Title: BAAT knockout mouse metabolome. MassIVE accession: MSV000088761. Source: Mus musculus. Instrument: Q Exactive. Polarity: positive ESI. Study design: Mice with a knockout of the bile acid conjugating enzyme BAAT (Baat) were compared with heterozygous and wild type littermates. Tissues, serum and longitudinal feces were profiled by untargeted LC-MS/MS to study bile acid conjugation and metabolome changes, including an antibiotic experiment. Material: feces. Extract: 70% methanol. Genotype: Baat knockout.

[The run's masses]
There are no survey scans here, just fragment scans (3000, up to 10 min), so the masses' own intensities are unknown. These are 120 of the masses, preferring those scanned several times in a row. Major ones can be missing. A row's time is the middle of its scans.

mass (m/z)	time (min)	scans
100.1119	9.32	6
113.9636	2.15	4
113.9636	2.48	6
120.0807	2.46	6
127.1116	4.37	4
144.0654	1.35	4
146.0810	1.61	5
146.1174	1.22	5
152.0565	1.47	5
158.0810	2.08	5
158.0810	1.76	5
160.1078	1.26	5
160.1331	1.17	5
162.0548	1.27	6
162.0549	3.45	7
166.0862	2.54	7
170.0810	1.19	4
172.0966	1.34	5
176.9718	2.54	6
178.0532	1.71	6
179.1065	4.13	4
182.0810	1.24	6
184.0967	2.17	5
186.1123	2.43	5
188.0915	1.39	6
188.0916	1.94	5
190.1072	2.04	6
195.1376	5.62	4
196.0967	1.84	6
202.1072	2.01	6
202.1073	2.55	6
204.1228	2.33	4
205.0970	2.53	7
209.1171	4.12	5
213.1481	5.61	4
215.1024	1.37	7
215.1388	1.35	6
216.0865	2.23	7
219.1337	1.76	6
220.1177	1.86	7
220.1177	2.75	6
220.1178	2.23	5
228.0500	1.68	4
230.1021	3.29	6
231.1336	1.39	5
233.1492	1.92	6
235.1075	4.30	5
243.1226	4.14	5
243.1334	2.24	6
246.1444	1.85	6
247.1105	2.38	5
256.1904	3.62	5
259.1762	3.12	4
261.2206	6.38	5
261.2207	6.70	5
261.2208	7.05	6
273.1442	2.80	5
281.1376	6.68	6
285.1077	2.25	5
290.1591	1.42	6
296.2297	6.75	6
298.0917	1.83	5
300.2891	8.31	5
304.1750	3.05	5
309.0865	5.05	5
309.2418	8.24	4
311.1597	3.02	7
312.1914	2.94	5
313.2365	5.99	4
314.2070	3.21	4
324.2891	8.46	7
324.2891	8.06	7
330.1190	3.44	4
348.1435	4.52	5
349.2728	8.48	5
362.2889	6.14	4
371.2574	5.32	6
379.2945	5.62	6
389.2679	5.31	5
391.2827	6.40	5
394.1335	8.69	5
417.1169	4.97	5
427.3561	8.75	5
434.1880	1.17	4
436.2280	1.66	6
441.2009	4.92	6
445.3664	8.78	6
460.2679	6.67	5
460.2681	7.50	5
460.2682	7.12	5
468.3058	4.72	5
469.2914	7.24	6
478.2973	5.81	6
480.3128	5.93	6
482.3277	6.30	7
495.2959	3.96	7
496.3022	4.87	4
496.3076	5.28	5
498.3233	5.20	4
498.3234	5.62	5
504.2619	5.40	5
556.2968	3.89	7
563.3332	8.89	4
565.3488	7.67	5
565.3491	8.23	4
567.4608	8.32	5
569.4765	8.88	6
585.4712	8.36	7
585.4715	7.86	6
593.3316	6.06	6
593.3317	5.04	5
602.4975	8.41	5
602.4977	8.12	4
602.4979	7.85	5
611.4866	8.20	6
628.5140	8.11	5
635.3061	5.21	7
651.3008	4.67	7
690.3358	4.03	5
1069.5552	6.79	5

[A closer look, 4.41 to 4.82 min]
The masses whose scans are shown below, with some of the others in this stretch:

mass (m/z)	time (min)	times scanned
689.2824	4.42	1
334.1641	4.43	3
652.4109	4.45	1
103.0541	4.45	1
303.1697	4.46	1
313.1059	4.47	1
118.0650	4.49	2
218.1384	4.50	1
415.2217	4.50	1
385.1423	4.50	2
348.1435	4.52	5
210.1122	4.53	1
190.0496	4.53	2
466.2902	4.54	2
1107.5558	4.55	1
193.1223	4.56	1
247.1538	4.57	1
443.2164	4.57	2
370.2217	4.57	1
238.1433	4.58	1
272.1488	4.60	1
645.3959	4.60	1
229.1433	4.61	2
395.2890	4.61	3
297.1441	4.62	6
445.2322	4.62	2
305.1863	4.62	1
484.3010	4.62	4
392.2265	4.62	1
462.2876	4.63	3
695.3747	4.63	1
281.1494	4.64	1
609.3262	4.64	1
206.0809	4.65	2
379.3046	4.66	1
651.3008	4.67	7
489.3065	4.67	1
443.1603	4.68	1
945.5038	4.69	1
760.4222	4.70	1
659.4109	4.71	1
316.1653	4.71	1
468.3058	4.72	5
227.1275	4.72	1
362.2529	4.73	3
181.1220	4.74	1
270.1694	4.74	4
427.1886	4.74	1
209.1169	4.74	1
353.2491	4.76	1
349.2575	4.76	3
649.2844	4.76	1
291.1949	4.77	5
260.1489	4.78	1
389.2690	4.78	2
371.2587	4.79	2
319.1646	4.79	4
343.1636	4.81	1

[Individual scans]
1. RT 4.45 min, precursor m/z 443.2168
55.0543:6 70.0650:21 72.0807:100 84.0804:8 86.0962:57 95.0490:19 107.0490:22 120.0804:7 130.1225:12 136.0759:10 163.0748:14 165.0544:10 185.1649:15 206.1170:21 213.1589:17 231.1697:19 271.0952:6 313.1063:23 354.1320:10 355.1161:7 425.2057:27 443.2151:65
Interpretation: Best ion formula, uncertain: C24H31N2O6+. (p = 0.66).
Assigned peaks: 443.2151 C24H31N2O6+ precursor; 425.2057 C24H29N2O5+; 355.1161 C20H19O6+; 354.1320 C20H20NO5+; 313.1063 C18H17O5+; 271.0952 C16H15O4+; 231.1697 C11H23N2O3+; 213.1589 C11H21N2O2+; 206.1170 C12H16NO2+; 185.1649 C10H21N2O+; 165.0544 C9H9O3+; 163.0748 C10H11O2+; 136.0759 C8H10NO+; 130.1225 C7H16NO+; 120.0804 C8H10N+; 107.0490 C7H7O+; 95.0490 C6H7O+; 86.0962 C5H12N+; 84.0804 C5H10N+; 72.0807 C4H10N+; 70.0650 C4H8N+; 55.0543 C4H7+

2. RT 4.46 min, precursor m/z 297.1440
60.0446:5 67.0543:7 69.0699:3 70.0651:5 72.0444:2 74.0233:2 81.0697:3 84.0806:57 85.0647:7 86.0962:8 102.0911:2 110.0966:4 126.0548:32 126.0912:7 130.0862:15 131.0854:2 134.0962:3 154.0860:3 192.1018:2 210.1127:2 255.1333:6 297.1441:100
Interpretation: Likely formula C14H20N2O5 ([M+H]+, ion C14H21N2O5+). (p = 0.95). Likely class: Carboxylic acids and derivatives.
Chance of each structure for C14H20N2O5 [M+H]+: 10% CC(=O)NC(CCCCn1cc(O)c(=O)cc1C)C(=O)O (in silico); 7% CC(=O)NC(CCCCn1ccc(=O)c(O)c1C)C(=O)O (in silico); 83% other
Assigned peaks: 297.1441 C14H21N2O5+ precursor; 255.1333 C12H19N2O4+; 192.1018 C11H14NO2+; 154.0860 C8H12NO2+; 134.0962 C9H12N+; 130.0862 C6H12NO2+; 126.0912 C7H12NO+; 126.0548 C6H8NO2+; 110.0966 C7H12N+; 86.0962 C5H12N+; 85.0647 C5H9O+; 84.0806 C5H10N+; 81.0697 C6H9+; 72.0444 C3H6NO+; 70.0651 C4H8N+; 69.0699 C5H9+; 67.0543 C5H7+; 60.0446 C2H6NO+

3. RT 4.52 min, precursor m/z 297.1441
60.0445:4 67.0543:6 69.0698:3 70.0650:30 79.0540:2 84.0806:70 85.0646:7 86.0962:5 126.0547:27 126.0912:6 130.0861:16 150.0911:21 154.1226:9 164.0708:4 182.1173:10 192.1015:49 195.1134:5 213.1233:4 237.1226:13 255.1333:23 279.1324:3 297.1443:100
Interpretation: Best ion formula, uncertain: C14H21N2O5+. (p = 0.50).
Assigned peaks: 297.1443 C14H21N2O5+ precursor; 255.1333 C12H19N2O4+; 237.1226 C12H17N2O3+; 213.1233 C10H17N2O3+; 195.1134 C10H15N2O2+; 192.1015 C11H14NO2+; 182.1173 C10H16NO2+; 164.0708 C9H10NO2+; 154.1226 C9H16NO+; 150.0911 C9H12NO+; 130.0861 C6H12NO2+; 126.0912 C7H12NO+; 126.0547 C6H8NO2+; 86.0962 C5H12N+; 85.0646 C5H9O+; 84.0806 C5H10N+; 70.0650 C4H8N+; 69.0698 C5H9+; 67.0543 C5H7+; 60.0445 C2H6NO+

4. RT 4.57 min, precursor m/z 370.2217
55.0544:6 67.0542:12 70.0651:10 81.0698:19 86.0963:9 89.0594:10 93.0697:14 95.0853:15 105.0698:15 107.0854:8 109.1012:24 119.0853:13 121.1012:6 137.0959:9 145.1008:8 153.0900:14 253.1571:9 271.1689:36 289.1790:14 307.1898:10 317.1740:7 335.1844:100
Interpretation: Best ion formula, uncertain: C19H32NO6+. (p = 0.72).
Assigned peaks: 335.1844 C19H27O5+; 317.1740 C19H25O4+; 307.1898 C18H27O4+; 289.1790 C18H25O3+; 271.1689 C18H23O2+; 253.1571 C18H21O+; 153.0900 C9H13O2+; 145.1008 C11H13+; 137.0959 C9H13O+; 121.1012 C9H13+; 119.0853 C9H11+; 109.1012 C8H13+; 107.0854 C8H11+; 105.0698 C8H9+; 95.0853 C7H11+; 93.0697 C7H9+; 89.0594 C4H9O2+; 81.0698 C6H9+; 67.0542 C5H7+; 55.0544 C4H7+

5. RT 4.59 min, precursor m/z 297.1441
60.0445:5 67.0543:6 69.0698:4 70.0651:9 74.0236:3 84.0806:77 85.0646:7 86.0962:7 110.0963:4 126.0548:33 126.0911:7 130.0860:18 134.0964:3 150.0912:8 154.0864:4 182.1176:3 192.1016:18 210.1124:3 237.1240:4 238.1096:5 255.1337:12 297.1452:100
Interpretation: Likely formula C14H20N2O5 ([M+H]+, ion C14H21N2O5+). (p = 0.94). Likely class: Carboxylic acids and derivatives.
Chance of each structure for C14H20N2O5 [M+H]+: 10% CC(=O)NC(CCCCn1cc(O)c(=O)cc1C)C(=O)O (in silico); 7% CC(=O)NC(CCCCn1ccc(=O)c(O)c1C)C(=O)O (in silico); 83% other
Assigned peaks: 297.1452 C14H21N2O5+ precursor; 255.1337 C12H19N2O4+; 237.1240 C12H17N2O3+; 210.1124 C11H16NO3+; 192.1016 C11H14NO2+; 154.0864 C8H12NO2+; 150.0912 C9H12NO+; 134.0964 C9H12N+; 130.0860 C6H12NO2+; 126.0911 C7H12NO+; 126.0548 C6H8NO2+; 110.0963 C7H12N+; 86.0962 C5H12N+; 85.0646 C5H9O+; 84.0806 C5H10N+; 74.0236 C2H4NO2+; 70.0651 C4H8N+; 69.0698 C5H9+; 67.0543 C5H7+; 60.0445 C2H6NO+

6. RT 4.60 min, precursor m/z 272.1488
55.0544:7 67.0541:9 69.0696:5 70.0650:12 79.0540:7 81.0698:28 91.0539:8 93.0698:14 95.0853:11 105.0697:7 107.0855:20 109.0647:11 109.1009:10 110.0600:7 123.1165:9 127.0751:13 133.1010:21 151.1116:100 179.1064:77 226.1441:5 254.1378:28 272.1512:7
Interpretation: Likely formula C13H21NO5 ([M+H]+, ion C13H22NO5+). (p = 0.85).
Assigned peaks: 272.1512 C13H22NO5+ precursor; 254.1378 C13H20NO4+; 226.1441 C12H20NO3+; 179.1064 C11H15O2+; 151.1116 C10H15O+; 133.1010 C10H13+; 127.0751 C7H11O2+; 123.1165 C9H15+; 110.0600 C6H8NO+; 109.1009 C8H13+; 109.0647 C7H9O+; 107.0855 C8H11+; 105.0697 C8H9+; 95.0853 C7H11+; 93.0698 C7H9+; 91.0539 C7H7+; 81.0698 C6H9+; 79.0540 C6H7+; 70.0650 C4H8N+; 69.0696 C5H9+; 67.0541 C5H7+; 55.0544 C4H7+

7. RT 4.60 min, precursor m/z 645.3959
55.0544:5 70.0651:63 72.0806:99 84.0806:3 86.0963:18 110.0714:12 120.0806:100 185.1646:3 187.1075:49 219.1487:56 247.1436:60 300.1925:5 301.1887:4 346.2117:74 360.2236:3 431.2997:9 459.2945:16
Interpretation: Likely formula C33H52N6O7 ([M+H]+, ion C33H53N6O7+). (p = 0.99).
Assigned peaks: 459.2945 C25H39N4O4+; 346.2117 C19H28N3O3+; 247.1436 C14H19N2O2+; 219.1487 C13H19N2O+; 187.1075 C8H15N2O3+; 120.0806 C8H10N+; 110.0714 C5H8N3+; 86.0963 C5H12N+; 72.0806 C4H10N+; 70.0651 C4H8N+; 55.0544 C4H7+

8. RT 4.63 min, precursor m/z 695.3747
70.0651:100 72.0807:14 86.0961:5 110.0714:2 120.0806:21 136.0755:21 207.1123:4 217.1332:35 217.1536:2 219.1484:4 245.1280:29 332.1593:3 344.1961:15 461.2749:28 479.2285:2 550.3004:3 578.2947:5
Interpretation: Likely formula C36H50N6O8 ([M+H]+, ion C36H51N6O8+). (p = 0.99).
Chance of each structure for C36H50N6O8 [M+H]+: 23% CC(NC(=O)C(N)Cc1ccc(O)cc1)C(=O)N1CCCC1C(=O)NC(Cc1ccccc1)C(=O)NC(C(=O)NC(C(=O)O)C(C)C)C(C)C (in silico); 77% other
Assigned peaks: 578.2947 C31H40N5O6+; 461.2749 C24H37N4O5+; 344.1961 C19H26N3O3+; 245.1280 C14H17N2O2+; 219.1484 C13H19N2O+; 217.1332 C13H17N2O+; 136.0755 C8H10NO+; 120.0806 C8H10N+; 86.0961 C5H12N+; 72.0807 C4H10N+; 70.0651 C4H8N+

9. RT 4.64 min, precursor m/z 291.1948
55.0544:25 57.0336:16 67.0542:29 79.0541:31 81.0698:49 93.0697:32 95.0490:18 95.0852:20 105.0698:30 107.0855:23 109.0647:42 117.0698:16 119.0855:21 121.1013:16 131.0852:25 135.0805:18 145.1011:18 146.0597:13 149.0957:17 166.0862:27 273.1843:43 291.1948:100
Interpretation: Ion formula C18H27O3+; adduct and structure open. May be an in-source fragment. (p = 1.00).
Assigned peaks: 291.1948 C18H27O3+ precursor; 273.1843 C18H25O2+; 149.0957 C10H13O+; 145.1011 C11H13+; 135.0805 C9H11O+; 131.0852 C10H11+; 121.1013 C9H13+; 119.0855 C9H11+; 117.0698 C9H9+; 109.0647 C7H9O+; 107.0855 C8H11+; 105.0698 C8H9+; 95.0852 C7H11+; 95.0490 C6H7O+; 93.0697 C7H9+; 81.0698 C6H9+; 79.0541 C6H7+; 67.0542 C5H7+; 57.0336 C3H5O+; 55.0544 C4H7+

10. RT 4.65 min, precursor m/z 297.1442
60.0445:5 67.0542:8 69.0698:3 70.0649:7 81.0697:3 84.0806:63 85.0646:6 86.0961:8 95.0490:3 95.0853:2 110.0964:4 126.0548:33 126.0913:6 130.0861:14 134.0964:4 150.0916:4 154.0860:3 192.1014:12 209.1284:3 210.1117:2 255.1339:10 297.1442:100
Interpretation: Likely formula C14H20N2O5 ([M+H]+, ion C14H21N2O5+). (p = 0.94). Likely class: Carboxylic acids and derivatives.
Chance of each structure for C14H20N2O5 [M+H]+: 10% CC(=O)NC(CCCCn1cc(O)c(=O)cc1C)C(=O)O (in silico); 7% CC(=O)NC(CCCCn1ccc(=O)c(O)c1C)C(=O)O (in silico); 83% other
Assigned peaks: 297.1442 C14H21N2O5+ precursor; 255.1339 C12H19N2O4+; 209.1284 C11H17N2O2+; 192.1014 C11H14NO2+; 154.0860 C8H12NO2+; 150.0916 C9H12NO+; 134.0964 C9H12N+; 130.0861 C6H12NO2+; 126.0913 C7H12NO+; 126.0548 C6H8NO2+; 110.0964 C7H12N+; 95.0490 C6H7O+; 86.0961 C5H12N+; 85.0646 C5H9O+; 84.0806 C5H10N+; 81.0697 C6H9+; 70.0649 C4H8N+; 69.0698 C5H9+; 67.0542 C5H7+; 60.0445 C2H6NO+

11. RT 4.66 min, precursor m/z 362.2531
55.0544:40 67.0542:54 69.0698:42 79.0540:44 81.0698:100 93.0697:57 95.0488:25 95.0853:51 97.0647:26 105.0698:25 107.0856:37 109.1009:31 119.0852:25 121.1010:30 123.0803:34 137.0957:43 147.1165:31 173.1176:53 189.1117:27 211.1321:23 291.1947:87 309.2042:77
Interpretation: Ion formula C18H36NO6+; adduct and structure open. (p = 1.00).
Assigned peaks: 309.2042 C18H29O4+; 291.1947 C18H27O3+; 189.1117 C9H17O4+; 173.1176 C9H17O3+; 147.1165 C11H15+; 137.0957 C9H13O+; 123.0803 C8H11O+; 121.1010 C9H13+; 119.0852 C9H11+; 109.1009 C8H13+; 107.0856 C8H11+; 105.0698 C8H9+; 97.0647 C6H9O+; 95.0853 C7H11+; 95.0488 C6H7O+; 93.0697 C7H9+; 81.0698 C6H9+; 79.0540 C6H7+; 69.0698 C5H9+; 67.0542 C5H7+; 55.0544 C4H7+

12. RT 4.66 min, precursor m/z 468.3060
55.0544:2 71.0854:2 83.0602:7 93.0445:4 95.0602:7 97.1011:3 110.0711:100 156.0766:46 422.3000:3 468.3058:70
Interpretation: Ion formula C24H42N3O6+; adduct and structure open. (p = 1.00). Likely class: Carboxylic acids and derivatives.
Assigned peaks: 468.3058 C24H42N3O6+ precursor; 156.0766 C6H10N3O2+; 110.0711 C5H8N3+; 95.0602 C5H7N2+; 93.0445 C5H5N2+; 83.0602 C4H7N2+

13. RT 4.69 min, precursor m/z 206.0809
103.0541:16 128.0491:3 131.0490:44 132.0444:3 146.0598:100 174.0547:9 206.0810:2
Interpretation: Ion formula C11H12NO3+; adduct and structure open. (p = 1.00).
Chance of each structure for C11H11NO3 [M+H]+: 10% N-Cinnamoylglycine, O=C(O)CNC(=O)C=Cc1ccccc1; 90% other
Assigned peaks: 206.0810 C11H12NO3+ precursor; 174.0547 C10H8NO2+; 146.0598 C9H8NO+; 131.0490 C9H7O+; 103.0541 C8H7+

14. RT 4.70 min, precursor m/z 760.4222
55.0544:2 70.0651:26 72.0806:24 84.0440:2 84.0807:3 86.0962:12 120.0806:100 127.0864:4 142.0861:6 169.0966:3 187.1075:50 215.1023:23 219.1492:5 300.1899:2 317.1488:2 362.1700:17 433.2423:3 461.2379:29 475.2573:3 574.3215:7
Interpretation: Likely formula C37H57N7O10 ([M+H]+, ion C37H58N7O10+). (p = 0.97).
Assigned peaks: 574.3215 C29H44N5O7+; 219.1492 C13H19N2O+; 215.1023 C9H15N2O4+; 187.1075 C8H15N2O3+; 142.0861 C7H12NO2+; 127.0864 C6H11N2O+; 120.0806 C8H10N+; 86.0962 C5H12N+; 72.0806 C4H10N+; 70.0651 C4H8N+

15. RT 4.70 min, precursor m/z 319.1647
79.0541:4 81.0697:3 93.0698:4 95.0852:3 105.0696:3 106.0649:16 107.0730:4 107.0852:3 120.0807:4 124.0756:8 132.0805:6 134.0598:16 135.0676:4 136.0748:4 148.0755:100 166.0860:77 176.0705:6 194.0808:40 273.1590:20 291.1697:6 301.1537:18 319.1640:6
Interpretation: Likely formula C17H22N2O4 ([M+H]+, ion C17H23N2O4+). (p = 0.91).
Assigned peaks: 319.1640 C17H23N2O4+ precursor; 301.1537 C17H21N2O3+; 291.1697 C16H23N2O3+; 273.1590 C16H21N2O2+; 194.0808 C10H12NO3+; 176.0705 C10H10NO2+; 166.0860 C9H12NO2+; 148.0755 C9H10NO+; 134.0598 C8H8NO+; 132.0805 C9H10N+; 124.0756 C7H10NO+; 120.0807 C8H10N+; 106.0649 C7H8N+; 93.0698 C7H9+; 79.0541 C6H7+

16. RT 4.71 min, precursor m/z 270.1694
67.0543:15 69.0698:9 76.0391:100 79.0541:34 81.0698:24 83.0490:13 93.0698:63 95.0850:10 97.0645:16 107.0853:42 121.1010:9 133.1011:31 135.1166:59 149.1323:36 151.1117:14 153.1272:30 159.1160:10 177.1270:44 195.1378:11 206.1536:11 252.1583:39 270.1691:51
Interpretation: Likely formula C14H23NO4 ([M+H]+, ion C14H24NO4+). (p = 0.71). Likely class: Carboxylic acids and derivatives.
Chance of each structure for C14H23NO4 [M+H]+: 12% CCCCCC1C(=O)CCC1CC(=O)NCC(=O)O (in silico); 88% other
Assigned peaks: 270.1691 C14H24NO4+ precursor; 252.1583 C14H22NO3+; 206.1536 C13H20NO+; 195.1378 C12H19O2+; 177.1270 C12H17O+; 159.1160 C12H15+; 153.1272 C10H17O+; 151.1117 C10H15O+; 149.1323 C11H17+; 135.1166 C10H15+; 133.1011 C10H13+; 121.1010 C9H13+; 107.0853 C8H11+; 97.0645 C6H9O+; 95.0850 C7H11+; 93.0698 C7H9+; 83.0490 C5H7O+; 81.0698 C6H9+; 79.0541 C6H7+; 76.0391 C2H6NO2+; 69.0698 C5H9+; 67.0543 C5H7+

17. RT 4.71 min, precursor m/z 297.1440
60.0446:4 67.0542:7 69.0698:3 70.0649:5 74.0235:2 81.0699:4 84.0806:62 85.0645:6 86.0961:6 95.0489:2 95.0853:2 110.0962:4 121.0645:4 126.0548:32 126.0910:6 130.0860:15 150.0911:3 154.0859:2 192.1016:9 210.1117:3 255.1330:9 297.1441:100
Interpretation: Likely formula C14H20N2O5 ([M+H]+, ion C14H21N2O5+). (p = 0.94).
Chance of each structure for C14H20N2O5 [M+H]+: 10% CC(=O)NC(CCCCn1cc(O)c(=O)cc1C)C(=O)O (in silico); 7% CC(=O)NC(CCCCn1ccc(=O)c(O)c1C)C(=O)O (in silico); 83% other
Assigned peaks: 297.1441 C14H21N2O5+ precursor; 255.1330 C12H19N2O4+; 210.1117 C11H16NO3+; 192.1016 C11H14NO2+; 150.0911 C9H12NO+; 130.0860 C6H12NO2+; 126.0910 C7H12NO+; 126.0548 C6H8NO2+; 121.0645 C8H9O+; 110.0962 C7H12N+; 86.0961 C5H12N+; 85.0645 C5H9O+; 84.0806 C5H10N+; 81.0699 C6H9+; 70.0649 C4H8N+; 69.0698 C5H9+; 67.0542 C5H7+; 60.0446 C2H6NO+

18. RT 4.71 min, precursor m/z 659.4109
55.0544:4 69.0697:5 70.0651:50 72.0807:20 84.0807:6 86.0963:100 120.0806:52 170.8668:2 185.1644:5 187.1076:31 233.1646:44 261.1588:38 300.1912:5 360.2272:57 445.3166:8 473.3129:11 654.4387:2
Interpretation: Likely formula C34H54N6O7 ([M+H]+, ion C34H55N6O7+). (p = 0.97). Likely class: Polypeptides.
Assigned peaks: 360.2272 C20H30N3O3+; 300.1912 C14H26N3O4+; 261.1588 C15H21N2O2+; 233.1646 C14H21N2O+; 187.1076 C8H15N2O3+; 185.1644 C10H21N2O+; 120.0806 C8H10N+; 86.0963 C5H12N+; 84.0807 C5H10N+; 72.0807 C4H10N+; 70.0651 C4H8N+; 69.0697 C5H9+

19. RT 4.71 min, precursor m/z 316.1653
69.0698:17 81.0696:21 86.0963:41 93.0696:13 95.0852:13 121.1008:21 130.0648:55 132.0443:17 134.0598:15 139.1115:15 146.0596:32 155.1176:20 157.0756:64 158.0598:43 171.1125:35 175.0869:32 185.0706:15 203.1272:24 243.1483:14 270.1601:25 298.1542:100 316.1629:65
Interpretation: Level 3: C17H21N3O3 | [M+H]+ | O=C1NC(CC(C)C)C(=O)N2C1CC1(O)c3ccccc3NC21 or isomer.
Assigned peaks: 316.1629 C17H22N3O3+ precursor; 298.1542 C17H20N3O2+; 270.1601 C16H20N3O+; 243.1483 C15H19N2O+; 185.0706 C11H9N2O+; 175.0869 C10H11N2O+; 171.1125 C8H15N2O2+; 158.0598 C10H8NO+; 157.0756 C10H9N2+; 155.1176 C8H15N2O+; 146.0596 C9H8NO+; 134.0598 C8H8NO+; 132.0443 C8H6NO+; 130.0648 C9H8N+; 86.0963 C5H12N+; 81.0696 C6H9+; 69.0698 C5H9+

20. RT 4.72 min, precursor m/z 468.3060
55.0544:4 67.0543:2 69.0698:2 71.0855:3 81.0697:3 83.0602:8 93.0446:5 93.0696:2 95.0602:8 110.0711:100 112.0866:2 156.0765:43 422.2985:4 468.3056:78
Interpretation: Likely formula C24H41N3O6 ([M+H]+, ion C24H42N3O6+). (p = 0.94).
Assigned peaks: 468.3056 C24H42N3O6+ precursor; 156.0765 C6H10N3O2+; 110.0711 C5H8N3+; 95.0602 C5H7N2+; 93.0446 C5H5N2+; 83.0602 C4H7N2+

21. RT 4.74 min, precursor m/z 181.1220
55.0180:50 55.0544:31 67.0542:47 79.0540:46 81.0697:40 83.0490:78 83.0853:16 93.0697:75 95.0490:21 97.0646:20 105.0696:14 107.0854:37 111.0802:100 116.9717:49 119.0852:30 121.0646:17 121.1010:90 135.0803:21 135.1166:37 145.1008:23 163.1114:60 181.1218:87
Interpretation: Ion formula C11H17O2+; adduct and structure open. (p = 1.00).
Assigned peaks: 181.1218 C11H17O2+ precursor; 163.1114 C11H15O+; 145.1008 C11H13+; 135.1166 C10H15+; 135.0803 C9H11O+; 121.1010 C9H13+; 121.0646 C8H9O+; 119.0852 C9H11+; 111.0802 C7H11O+; 107.0854 C8H11+; 105.0696 C8H9+; 97.0646 C6H9O+; 95.0490 C6H7O+; 93.0697 C7H9+; 83.0853 C6H11+; 83.0490 C5H7O+; 81.0697 C6H9+; 79.0540 C6H7+; 67.0542 C5H7+; 55.0544 C4H7+; 55.0180 C3H3O+

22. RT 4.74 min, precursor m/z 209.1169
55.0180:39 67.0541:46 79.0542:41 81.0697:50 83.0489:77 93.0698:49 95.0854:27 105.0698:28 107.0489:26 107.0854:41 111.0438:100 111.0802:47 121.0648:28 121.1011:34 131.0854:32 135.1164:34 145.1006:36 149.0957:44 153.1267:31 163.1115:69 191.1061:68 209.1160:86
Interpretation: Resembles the [M+H-H2O]+ spectrum of 5-(6-Methyl-6-hydroxyheptyl)furan-2(5H)-one (CC(C)(O)CCCCCC1C=CC(=O)O1, m/z 195.1380); the precursor differs by +O -H2. Ion formula C12H17O3+. The formula is firmer than the structure.
Assigned peaks: 209.1160 C12H17O3+ precursor; 191.1061 C12H15O2+; 163.1115 C11H15O+; 149.0957 C10H13O+; 135.1164 C10H15+; 131.0854 C10H11+; 121.1011 C9H13+; 121.0648 C8H9O+; 111.0802 C7H11O+; 111.0438 C6H7O2+; 107.0854 C8H11+; 107.0489 C7H7O+; 105.0698 C8H9+; 95.0854 C7H11+; 93.0698 C7H9+; 83.0489 C5H7O+; 81.0697 C6H9+; 79.0542 C6H7+; 67.0541 C5H7+; 55.0180 C3H3O+

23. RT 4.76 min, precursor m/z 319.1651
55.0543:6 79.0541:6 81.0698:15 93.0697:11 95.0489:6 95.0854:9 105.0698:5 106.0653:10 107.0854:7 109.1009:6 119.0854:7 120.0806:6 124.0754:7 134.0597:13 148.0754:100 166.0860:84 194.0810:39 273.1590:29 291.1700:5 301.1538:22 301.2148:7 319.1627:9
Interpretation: Likely formula C17H22N2O4 ([M+H]+, ion C17H23N2O4+). (p = 0.89).
Assigned peaks: 319.1627 C17H23N2O4+ precursor; 301.1538 C17H21N2O3+; 291.1700 C16H23N2O3+; 273.1590 C16H21N2O2+; 194.0810 C10H12NO3+; 166.0860 C9H12NO2+; 148.0754 C9H10NO+; 134.0597 C8H8NO+; 124.0754 C7H10NO+; 120.0806 C8H10N+; 119.0854 C9H11+; 109.1009 C8H13+; 107.0854 C8H11+; 106.0653 C7H8N+; 105.0698 C8H9+; 95.0854 C7H11+; 95.0489 C6H7O+; 93.0697 C7H9+; 81.0698 C6H9+; 79.0541 C6H7+; 55.0543 C4H7+

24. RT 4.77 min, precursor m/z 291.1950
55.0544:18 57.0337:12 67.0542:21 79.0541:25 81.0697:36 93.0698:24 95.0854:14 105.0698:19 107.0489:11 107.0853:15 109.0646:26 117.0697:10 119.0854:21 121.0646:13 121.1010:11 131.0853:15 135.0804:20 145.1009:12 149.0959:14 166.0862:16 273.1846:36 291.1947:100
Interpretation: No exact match. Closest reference: FA 18:3;O2 ([M+H-H2O]+ 293.2111), shifted by -2.0157 (-H2). Ion formula C18H27O3+. The scaffold is a hypothesis.
Assigned peaks: 291.1947 C18H27O3+ precursor; 273.1846 C18H25O2+; 149.0959 C10H13O+; 145.1009 C11H13+; 135.0804 C9H11O+; 131.0853 C10H11+; 121.1010 C9H13+; 121.0646 C8H9O+; 119.0854 C9H11+; 117.0697 C9H9+; 109.0646 C7H9O+; 107.0853 C8H11+; 107.0489 C7H7O+; 105.0698 C8H9+; 95.0854 C7H11+; 93.0698 C7H9+; 81.0697 C6H9+; 79.0541 C6H7+; 67.0542 C5H7+; 57.0337 C3H5O+; 55.0544 C4H7+

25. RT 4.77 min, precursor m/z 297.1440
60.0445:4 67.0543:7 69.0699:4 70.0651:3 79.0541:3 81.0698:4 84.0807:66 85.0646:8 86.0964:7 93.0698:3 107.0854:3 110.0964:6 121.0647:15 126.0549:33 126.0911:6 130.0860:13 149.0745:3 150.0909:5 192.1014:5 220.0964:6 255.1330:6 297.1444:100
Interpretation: Likely formula C14H20N2O5 ([M+H]+, ion C14H21N2O5+). (p = 0.97). Likely class: Carboxylic acids and derivatives.
Chance of each structure for C14H20N2O5 [M+H]+: 7% CC(=O)NC(CCCCn1ccc(=O)c(O)c1C)C(=O)O (in silico); 6% CC(=O)NC(CCCCn1cc(O)c(=O)cc1C)C(=O)O (in silico); 87% other
Assigned peaks: 297.1444 C14H21N2O5+ precursor; 255.1330 C12H19N2O4+; 220.0964 C12H14NO3+; 192.1014 C11H14NO2+; 150.0909 C9H12NO+; 130.0860 C6H12NO2+; 126.0911 C7H12NO+; 126.0549 C6H8NO2+; 121.0647 C8H9O+; 110.0964 C7H12N+; 107.0854 C8H11+; 93.0698 C7H9+; 86.0964 C5H12N+; 85.0646 C5H9O+; 84.0807 C5H10N+; 81.0698 C6H9+; 79.0541 C6H7+; 69.0699 C5H9+; 67.0543 C5H7+; 60.0445 C2H6NO+

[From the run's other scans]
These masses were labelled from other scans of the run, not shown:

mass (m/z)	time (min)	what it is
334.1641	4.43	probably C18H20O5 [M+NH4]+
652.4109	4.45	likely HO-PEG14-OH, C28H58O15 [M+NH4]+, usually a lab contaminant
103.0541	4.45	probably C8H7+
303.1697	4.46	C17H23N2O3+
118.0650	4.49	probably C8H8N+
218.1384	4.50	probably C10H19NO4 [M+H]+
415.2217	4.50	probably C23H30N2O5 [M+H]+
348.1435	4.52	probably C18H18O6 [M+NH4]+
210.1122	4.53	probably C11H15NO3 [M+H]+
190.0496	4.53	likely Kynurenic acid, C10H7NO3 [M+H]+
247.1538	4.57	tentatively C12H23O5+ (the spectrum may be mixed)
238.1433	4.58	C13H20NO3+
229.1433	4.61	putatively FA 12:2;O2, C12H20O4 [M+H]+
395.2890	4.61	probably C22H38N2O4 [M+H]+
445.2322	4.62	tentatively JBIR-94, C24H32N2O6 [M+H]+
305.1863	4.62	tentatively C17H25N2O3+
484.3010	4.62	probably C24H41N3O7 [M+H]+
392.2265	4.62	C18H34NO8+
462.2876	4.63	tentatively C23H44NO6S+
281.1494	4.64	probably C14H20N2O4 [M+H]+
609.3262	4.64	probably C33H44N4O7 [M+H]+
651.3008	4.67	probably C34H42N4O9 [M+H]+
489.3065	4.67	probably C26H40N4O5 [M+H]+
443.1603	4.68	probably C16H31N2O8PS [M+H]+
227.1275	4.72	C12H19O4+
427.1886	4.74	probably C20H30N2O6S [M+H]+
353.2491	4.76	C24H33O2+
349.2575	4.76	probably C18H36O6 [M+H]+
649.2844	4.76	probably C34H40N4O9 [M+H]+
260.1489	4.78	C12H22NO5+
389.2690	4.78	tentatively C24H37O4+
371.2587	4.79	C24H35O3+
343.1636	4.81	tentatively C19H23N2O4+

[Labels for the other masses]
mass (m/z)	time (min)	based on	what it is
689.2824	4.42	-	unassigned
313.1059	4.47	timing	probably [M+H-H2O]+ of the molecule that gives 348.1435 (C18H18O6)
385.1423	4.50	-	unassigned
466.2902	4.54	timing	probably [M+H-H2O]+ of the molecule that gives 484.3010 (C24H41N3O7)
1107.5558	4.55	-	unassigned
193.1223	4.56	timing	probably [M+H-2H2O]+ of the molecule that gives 229.1433 (putatively FA 12:2;O2)
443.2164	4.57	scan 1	tentatively C24H31N2O6+
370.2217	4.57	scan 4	tentatively C19H32NO6+
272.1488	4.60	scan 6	probably C13H21NO5 [M+H]+
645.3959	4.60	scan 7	probably C33H52N6O7 [M+H]+
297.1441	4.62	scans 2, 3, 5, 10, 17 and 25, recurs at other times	probably C14H20N2O5 [M+H]+ (perhaps background, or a peak's tail)
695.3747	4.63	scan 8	probably C36H50N6O8 [M+H]+
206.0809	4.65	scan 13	C11H12NO3+
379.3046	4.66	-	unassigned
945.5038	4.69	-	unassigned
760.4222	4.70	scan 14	probably C37H57N7O10 [M+H]+
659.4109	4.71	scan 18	probably C34H54N6O7 [M+H]+
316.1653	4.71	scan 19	tentatively CC(C)CC1NC(=O)C2CC3(O)c4ccccc4NC3N2C1=O or an isomer, C17H21N3O3 [M+H]+
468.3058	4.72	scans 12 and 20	probably C24H41N3O6 [M+H]+
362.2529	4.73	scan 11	C18H36NO6+
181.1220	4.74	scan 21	C11H17O2+
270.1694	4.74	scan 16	probably C14H23NO4 [M+H]+
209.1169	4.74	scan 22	C12H17O3+
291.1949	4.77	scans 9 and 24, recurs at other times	C18H27O3+ (perhaps background, or a peak's tail)
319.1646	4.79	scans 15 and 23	probably C17H22N2O4 [M+H]+

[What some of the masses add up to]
- At 4.52 min, 2 masses probably come from one molecule, C18H18O6: 348.1435 [M+NH4]+ and 313.1059 [M+H-H2O]+.
- At 4.61 min, 2 masses probably come from one molecule, putatively FA 12:2;O2 (C12H20O4): 229.1433 [M+H]+ and 193.1223 [M+H-2H2O]+.
- At 4.62 min, 2 masses probably come from one molecule, C24H41N3O7: 484.3010 [M+H]+ and 466.2902 [M+H-H2O]+.